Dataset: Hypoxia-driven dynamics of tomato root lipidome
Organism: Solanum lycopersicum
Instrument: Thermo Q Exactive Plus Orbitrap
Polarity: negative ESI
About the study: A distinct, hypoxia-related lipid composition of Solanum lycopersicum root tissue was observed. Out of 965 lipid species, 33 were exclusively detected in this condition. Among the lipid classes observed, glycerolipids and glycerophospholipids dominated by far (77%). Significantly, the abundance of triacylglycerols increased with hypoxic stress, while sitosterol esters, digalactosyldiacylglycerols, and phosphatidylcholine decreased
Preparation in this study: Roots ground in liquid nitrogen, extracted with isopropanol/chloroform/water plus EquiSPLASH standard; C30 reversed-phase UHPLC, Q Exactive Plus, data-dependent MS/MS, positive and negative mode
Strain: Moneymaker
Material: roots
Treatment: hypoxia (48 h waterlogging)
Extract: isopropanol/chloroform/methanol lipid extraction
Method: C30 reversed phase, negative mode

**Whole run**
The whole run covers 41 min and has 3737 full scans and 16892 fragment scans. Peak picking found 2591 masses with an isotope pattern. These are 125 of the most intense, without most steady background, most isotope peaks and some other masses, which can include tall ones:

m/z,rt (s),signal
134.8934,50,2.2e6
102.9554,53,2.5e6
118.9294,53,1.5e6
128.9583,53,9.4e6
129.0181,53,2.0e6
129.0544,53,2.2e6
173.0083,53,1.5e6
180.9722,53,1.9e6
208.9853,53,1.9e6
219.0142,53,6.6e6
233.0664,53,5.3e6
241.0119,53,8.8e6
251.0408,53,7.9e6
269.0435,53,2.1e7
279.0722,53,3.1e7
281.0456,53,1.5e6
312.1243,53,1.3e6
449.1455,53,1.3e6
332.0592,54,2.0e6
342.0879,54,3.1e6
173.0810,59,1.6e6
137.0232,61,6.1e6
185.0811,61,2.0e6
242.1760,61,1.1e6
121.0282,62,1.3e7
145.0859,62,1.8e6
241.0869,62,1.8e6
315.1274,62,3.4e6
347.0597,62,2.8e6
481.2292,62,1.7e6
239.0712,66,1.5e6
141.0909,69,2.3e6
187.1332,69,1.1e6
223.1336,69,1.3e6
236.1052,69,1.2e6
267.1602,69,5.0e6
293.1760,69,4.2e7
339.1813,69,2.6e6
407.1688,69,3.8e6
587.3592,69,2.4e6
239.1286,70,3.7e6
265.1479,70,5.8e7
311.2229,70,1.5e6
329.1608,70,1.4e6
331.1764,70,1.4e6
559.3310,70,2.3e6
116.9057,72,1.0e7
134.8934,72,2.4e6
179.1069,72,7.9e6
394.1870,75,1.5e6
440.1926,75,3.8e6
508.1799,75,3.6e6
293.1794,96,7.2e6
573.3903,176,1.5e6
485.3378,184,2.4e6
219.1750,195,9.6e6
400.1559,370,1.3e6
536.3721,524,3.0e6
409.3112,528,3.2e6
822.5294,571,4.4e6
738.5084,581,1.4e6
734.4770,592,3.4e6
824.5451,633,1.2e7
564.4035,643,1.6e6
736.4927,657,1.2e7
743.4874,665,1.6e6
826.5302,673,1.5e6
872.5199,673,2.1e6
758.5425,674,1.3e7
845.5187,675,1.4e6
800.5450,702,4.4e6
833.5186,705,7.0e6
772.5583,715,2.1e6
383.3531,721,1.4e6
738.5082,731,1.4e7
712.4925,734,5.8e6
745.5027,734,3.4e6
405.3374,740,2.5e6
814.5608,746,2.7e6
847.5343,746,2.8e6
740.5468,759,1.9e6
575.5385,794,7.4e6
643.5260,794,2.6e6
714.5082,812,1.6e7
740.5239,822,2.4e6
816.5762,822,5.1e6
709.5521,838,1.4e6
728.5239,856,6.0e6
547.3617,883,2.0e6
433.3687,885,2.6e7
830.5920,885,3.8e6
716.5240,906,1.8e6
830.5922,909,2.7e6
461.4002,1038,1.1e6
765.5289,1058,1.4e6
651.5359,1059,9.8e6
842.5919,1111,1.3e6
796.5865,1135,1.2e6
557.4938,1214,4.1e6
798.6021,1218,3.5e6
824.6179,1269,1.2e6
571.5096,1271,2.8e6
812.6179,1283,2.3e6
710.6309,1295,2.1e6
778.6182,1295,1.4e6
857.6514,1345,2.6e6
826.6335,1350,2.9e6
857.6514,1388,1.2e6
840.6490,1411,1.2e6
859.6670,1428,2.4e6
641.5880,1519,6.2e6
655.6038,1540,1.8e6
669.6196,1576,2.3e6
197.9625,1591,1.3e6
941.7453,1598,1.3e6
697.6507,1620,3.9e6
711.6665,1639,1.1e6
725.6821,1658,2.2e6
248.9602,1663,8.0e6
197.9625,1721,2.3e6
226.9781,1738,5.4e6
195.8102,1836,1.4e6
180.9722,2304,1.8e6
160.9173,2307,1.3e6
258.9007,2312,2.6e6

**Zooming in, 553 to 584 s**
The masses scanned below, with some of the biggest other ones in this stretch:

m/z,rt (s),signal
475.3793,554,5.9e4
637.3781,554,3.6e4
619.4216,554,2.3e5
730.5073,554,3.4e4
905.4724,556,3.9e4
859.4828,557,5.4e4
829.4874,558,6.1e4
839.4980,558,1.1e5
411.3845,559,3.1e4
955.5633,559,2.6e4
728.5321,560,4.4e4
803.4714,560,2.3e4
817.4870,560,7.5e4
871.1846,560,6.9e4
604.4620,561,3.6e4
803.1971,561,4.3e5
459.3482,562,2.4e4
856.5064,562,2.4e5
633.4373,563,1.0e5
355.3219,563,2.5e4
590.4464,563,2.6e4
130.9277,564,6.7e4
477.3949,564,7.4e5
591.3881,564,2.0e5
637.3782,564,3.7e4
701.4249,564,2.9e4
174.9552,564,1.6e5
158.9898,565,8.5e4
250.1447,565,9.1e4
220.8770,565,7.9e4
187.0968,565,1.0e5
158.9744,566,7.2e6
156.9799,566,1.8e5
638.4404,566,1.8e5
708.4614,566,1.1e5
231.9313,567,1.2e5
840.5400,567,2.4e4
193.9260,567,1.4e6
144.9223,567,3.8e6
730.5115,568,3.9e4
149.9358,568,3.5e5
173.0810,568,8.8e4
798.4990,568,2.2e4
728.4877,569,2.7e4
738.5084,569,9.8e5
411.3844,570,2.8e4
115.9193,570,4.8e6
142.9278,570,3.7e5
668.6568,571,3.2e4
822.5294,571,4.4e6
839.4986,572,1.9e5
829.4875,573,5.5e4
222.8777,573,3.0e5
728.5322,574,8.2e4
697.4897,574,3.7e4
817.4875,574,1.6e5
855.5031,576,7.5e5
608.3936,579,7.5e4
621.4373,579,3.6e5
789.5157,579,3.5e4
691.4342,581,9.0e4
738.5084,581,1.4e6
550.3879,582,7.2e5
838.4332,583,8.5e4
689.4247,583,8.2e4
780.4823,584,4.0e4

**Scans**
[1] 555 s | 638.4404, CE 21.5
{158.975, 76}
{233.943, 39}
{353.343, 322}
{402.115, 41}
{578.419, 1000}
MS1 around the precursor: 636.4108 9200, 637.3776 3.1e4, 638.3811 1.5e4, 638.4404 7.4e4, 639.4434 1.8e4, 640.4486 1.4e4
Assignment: Lipid: LPC 23:0 (C31H64NO7P, [M+HCOO]-).
Annotated peaks: 578.419: C30H61NO7P-; 353.343: C23H45O2-

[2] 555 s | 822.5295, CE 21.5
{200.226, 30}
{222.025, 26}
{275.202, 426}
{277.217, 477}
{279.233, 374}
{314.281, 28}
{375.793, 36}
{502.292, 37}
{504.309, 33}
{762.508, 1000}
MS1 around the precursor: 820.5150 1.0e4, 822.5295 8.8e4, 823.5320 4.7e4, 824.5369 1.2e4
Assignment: PC 36:6, C44H76NO8P, [M+HCOO]-; phosphatidylcholine by its class-specific fragments. Sum composition; the individual chains are not resolved.
Annotated peaks: 762.508: C43H73NO8P-; 279.233: C18H31O2-; 277.217: C18H29O2-; 275.202: C18H27O2-

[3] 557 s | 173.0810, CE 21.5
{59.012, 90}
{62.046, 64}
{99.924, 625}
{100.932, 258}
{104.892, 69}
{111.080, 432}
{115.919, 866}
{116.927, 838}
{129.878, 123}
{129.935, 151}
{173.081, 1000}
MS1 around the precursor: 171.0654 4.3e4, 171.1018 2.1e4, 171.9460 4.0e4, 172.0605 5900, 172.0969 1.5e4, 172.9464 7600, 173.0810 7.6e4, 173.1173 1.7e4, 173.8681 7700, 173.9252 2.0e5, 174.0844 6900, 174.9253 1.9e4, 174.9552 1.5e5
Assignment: Likely inorganic or metal-containing ion.

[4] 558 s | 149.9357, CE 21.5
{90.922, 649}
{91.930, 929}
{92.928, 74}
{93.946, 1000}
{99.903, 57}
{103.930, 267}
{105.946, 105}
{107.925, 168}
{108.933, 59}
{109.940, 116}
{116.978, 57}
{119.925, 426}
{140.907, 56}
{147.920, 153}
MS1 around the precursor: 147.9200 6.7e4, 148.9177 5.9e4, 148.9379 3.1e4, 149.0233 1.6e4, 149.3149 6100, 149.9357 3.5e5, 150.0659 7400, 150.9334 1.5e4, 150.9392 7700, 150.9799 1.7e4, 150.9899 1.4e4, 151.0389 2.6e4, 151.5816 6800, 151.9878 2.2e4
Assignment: Likely inorganic or metal-containing ion.

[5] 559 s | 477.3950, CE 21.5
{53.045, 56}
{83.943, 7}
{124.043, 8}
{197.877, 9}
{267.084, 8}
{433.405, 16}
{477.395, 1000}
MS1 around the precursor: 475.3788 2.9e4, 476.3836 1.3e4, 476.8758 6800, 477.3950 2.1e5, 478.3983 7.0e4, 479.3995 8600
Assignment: Ion formula probably C30H53O4-. This scan alone may not settle the call.

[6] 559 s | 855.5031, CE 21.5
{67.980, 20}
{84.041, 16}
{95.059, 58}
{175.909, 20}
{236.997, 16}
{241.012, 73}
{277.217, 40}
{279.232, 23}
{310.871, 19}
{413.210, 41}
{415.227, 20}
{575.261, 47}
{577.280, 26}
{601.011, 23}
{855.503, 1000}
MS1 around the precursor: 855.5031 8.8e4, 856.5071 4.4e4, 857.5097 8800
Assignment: Level 3: PI 18:2_18:3 | C45H77O13P | [M-H]-.
Annotated peaks: 855.503: precursor; 577.280: C27H46O11P-; 575.261: C27H44O11P-; 415.227: C28H31O3-; 413.210: C21H34O6P-; 279.232: C18H31O2-; 277.217: C18H29O2-; 241.012: C6H10O8P-; 236.997: C10H6O5P-

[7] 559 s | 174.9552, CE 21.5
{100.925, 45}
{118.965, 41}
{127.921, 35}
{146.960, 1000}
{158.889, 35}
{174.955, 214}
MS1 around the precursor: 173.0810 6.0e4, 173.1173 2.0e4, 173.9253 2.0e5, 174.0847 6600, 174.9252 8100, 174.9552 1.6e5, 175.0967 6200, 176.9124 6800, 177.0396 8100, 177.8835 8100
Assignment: Likely inorganic or metal-containing ion. This scan alone may not settle the call.

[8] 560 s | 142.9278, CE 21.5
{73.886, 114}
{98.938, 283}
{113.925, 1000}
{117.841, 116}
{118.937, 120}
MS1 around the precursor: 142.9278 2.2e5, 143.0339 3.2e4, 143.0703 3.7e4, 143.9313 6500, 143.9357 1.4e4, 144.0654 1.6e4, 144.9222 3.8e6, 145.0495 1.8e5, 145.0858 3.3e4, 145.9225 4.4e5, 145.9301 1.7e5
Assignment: Likely inorganic or metal-containing ion.

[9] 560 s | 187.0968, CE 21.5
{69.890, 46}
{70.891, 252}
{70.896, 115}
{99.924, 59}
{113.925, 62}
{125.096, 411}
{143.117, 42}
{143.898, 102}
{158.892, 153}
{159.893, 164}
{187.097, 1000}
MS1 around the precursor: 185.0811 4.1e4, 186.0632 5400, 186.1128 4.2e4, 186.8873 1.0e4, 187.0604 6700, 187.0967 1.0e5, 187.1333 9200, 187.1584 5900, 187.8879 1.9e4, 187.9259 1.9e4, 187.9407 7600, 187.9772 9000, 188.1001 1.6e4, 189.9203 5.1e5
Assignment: Likely inorganic or metal-containing ion. This scan alone may not settle the call.

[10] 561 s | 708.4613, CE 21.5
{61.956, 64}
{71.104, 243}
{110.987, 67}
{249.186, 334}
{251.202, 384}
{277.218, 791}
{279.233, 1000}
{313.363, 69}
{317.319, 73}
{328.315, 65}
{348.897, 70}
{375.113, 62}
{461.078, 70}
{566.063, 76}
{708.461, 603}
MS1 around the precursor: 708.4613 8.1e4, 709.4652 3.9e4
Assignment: Likely formula C39H68NO8P ([M-H]-, ion C39H67NO8P-). Class: Glycerophospholipids.
Annotated peaks: 708.461: precursor; 279.233: C18H31O2-; 277.218: C18H29O2-; 251.202: C16H27O2-; 249.186: C16H25O2-

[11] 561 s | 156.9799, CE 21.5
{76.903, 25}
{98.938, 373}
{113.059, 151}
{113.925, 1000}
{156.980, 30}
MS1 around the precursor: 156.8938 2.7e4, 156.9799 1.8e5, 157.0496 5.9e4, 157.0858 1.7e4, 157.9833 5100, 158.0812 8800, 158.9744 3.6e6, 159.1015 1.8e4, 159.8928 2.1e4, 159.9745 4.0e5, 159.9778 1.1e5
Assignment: Likely inorganic or metal-containing ion.

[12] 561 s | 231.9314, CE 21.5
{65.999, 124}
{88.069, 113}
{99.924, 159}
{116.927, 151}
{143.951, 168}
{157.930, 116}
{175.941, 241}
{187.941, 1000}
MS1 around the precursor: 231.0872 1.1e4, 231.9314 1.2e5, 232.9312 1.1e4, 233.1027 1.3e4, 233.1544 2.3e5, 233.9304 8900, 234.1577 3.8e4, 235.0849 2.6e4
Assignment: Likely inorganic or metal-containing ion.

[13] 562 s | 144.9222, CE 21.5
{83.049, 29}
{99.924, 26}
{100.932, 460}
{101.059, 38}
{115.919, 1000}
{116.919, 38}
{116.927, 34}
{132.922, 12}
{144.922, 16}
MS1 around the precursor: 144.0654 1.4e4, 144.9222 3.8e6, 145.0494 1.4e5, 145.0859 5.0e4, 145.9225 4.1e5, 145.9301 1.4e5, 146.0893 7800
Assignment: Likely inorganic or metal-containing ion.

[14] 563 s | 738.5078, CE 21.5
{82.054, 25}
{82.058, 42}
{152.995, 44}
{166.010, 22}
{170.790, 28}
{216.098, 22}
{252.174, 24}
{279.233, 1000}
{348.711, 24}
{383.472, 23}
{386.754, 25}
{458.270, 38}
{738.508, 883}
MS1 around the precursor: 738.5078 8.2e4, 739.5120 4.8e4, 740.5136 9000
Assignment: Likely formula C41H74NO8P ([M-H]-, ion C41H73NO8P-). Class: Glycerophospholipids. This scan alone may not settle the call.
Annotated peaks: 738.508: precursor; 279.233: C18H31O2-

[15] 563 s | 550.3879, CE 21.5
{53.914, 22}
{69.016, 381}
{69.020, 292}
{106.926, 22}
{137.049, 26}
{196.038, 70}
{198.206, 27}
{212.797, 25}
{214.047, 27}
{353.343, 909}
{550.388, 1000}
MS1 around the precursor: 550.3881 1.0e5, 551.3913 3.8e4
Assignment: Level 3: LPE 23:0 | C28H58NO7P | [M-H]-.
Annotated peaks: 550.388: precursor; 353.343: C23H45O2-; 196.038: C5H11NO5P-

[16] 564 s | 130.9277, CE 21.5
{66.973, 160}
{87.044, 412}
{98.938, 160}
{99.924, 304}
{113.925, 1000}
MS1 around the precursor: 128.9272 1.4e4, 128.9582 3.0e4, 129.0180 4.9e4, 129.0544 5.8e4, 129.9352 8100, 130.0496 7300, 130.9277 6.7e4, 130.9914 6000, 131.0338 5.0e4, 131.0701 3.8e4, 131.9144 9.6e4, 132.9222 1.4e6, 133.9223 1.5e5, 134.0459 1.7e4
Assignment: Likely inorganic or metal-containing ion. The spectrum may be mixed.

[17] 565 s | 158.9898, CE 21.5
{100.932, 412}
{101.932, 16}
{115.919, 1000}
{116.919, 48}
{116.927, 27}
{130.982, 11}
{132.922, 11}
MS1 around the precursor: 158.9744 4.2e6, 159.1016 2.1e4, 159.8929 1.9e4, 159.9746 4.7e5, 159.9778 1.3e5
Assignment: Likely inorganic or metal-containing ion. The spectrum may be mixed.

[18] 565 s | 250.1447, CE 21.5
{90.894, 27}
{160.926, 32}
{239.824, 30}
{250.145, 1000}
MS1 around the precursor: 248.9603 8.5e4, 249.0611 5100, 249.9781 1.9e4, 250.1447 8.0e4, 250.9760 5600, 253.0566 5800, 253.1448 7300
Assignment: Likely inorganic or metal-containing ion. This scan alone may not settle the call.

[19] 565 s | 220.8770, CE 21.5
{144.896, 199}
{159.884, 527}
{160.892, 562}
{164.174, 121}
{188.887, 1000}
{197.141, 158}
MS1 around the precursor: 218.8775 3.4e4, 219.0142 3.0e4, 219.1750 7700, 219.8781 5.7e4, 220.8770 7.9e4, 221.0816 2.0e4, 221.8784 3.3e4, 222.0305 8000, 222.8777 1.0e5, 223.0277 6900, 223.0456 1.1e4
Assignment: Likely inorganic or metal-containing ion.

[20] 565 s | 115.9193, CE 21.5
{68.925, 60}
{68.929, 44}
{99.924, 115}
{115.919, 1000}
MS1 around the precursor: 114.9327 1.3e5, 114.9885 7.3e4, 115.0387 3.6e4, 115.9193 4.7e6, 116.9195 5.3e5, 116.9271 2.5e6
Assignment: Likely inorganic or metal-containing ion. This scan alone may not settle the call.

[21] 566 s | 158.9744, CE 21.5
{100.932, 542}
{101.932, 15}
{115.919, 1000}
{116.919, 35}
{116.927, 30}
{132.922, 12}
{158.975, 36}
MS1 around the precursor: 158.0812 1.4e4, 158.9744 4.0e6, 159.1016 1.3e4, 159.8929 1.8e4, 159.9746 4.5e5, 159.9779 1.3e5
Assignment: Likely inorganic or metal-containing ion.

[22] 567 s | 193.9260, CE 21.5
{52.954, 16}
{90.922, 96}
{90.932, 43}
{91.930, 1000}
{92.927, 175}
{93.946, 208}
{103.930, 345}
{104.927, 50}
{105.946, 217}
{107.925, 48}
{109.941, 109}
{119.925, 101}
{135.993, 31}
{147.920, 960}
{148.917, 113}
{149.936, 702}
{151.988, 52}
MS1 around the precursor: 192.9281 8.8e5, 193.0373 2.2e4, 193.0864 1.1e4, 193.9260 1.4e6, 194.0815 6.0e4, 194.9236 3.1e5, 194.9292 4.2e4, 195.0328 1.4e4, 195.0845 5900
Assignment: Likely inorganic or metal-containing ion.

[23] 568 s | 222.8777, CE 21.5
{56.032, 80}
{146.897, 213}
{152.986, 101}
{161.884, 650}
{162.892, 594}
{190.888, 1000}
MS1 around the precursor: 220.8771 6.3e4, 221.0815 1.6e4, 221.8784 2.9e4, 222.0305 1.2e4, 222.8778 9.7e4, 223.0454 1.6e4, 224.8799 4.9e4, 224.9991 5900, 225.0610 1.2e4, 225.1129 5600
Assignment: Likely inorganic or metal-containing ion.

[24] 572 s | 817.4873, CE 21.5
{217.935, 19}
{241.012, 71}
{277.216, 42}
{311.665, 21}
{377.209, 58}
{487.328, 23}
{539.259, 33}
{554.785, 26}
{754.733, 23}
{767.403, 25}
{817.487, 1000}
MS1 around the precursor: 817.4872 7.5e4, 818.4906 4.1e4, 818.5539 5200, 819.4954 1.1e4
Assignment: Likely the lipid PI 33:3 (C42H75O13P, [M-H]-).

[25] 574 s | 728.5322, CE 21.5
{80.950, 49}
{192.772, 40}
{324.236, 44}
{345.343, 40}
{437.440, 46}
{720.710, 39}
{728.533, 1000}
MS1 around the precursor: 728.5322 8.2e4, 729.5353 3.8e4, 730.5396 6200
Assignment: Ion formula probably C40H74NO10-. This scan alone may not settle the call.

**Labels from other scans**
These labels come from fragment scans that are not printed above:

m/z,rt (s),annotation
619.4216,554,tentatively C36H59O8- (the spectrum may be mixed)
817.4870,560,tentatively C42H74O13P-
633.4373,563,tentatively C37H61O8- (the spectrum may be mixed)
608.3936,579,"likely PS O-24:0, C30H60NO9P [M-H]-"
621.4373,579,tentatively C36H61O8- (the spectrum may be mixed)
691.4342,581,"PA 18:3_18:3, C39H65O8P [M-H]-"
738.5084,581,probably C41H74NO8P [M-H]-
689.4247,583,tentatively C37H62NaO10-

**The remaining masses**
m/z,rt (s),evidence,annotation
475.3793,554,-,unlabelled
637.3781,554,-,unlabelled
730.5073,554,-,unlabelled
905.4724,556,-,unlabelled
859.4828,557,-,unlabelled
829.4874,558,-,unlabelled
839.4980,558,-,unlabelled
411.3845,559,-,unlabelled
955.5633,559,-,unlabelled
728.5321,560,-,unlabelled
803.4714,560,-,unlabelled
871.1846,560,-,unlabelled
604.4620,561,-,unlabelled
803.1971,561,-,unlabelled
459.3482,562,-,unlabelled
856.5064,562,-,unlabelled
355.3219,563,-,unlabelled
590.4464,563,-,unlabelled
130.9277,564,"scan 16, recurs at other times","probably an inorganic or metal-containing ion (perhaps background, or a peak's tail)"
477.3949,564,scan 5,tentatively C30H53O4-
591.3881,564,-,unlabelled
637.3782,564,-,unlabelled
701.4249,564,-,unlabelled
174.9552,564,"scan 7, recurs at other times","probably an inorganic or metal-containing ion (perhaps background, or a peak's tail)"
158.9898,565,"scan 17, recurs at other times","probably an inorganic or metal-containing ion (perhaps background, or a peak's tail)"
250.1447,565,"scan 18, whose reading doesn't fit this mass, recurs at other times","unlabelled (perhaps background, or a peak's tail)"
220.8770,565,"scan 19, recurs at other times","probably an inorganic or metal-containing ion (perhaps background, or a peak's tail)"
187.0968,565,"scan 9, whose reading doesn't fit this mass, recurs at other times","unlabelled (perhaps background, or a peak's tail)"
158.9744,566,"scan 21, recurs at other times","probably an inorganic or metal-containing ion (perhaps background, or a peak's tail)"
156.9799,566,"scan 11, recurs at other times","probably an inorganic or metal-containing ion (perhaps background, or a peak's tail)"
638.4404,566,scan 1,"LPC 23:0, C31H64NO7P [M+HCOO]-"
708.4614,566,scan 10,probably C39H68NO8P [M-H]-
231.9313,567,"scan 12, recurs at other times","probably an inorganic or metal-containing ion (perhaps background, or a peak's tail)"
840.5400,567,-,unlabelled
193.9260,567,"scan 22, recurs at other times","probably an inorganic or metal-containing ion (perhaps background, or a peak's tail)"
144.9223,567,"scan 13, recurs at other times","probably an inorganic or metal-containing ion (perhaps background, or a peak's tail)"
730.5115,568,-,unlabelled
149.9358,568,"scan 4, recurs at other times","probably an inorganic or metal-containing ion (perhaps background, or a peak's tail)"
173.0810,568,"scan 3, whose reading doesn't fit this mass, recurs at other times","unlabelled (perhaps background, or a peak's tail)"
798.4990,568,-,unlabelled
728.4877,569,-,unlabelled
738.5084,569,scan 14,probably C41H74NO8P [M-H]-
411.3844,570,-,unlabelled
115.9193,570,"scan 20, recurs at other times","probably an inorganic or metal-containing ion (perhaps background, or a peak's tail)"
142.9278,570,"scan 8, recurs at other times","probably an inorganic or metal-containing ion (perhaps background, or a peak's tail)"
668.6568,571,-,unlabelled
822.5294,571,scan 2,"PC 36:6, C44H76NO8P [M+HCOO]-"
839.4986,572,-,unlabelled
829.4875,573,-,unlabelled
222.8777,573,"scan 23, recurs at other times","probably an inorganic or metal-containing ion (perhaps background, or a peak's tail)"
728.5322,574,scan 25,tentatively C40H74NO10-
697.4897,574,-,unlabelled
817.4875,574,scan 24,"likely PI 33:3, C42H75O13P [M-H]-"
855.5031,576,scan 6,"PI 18:2_18:3, C45H77O13P [M-H]-"
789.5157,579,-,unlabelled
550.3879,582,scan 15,"LPE 23:0, C28H58NO7P [M-H]-"
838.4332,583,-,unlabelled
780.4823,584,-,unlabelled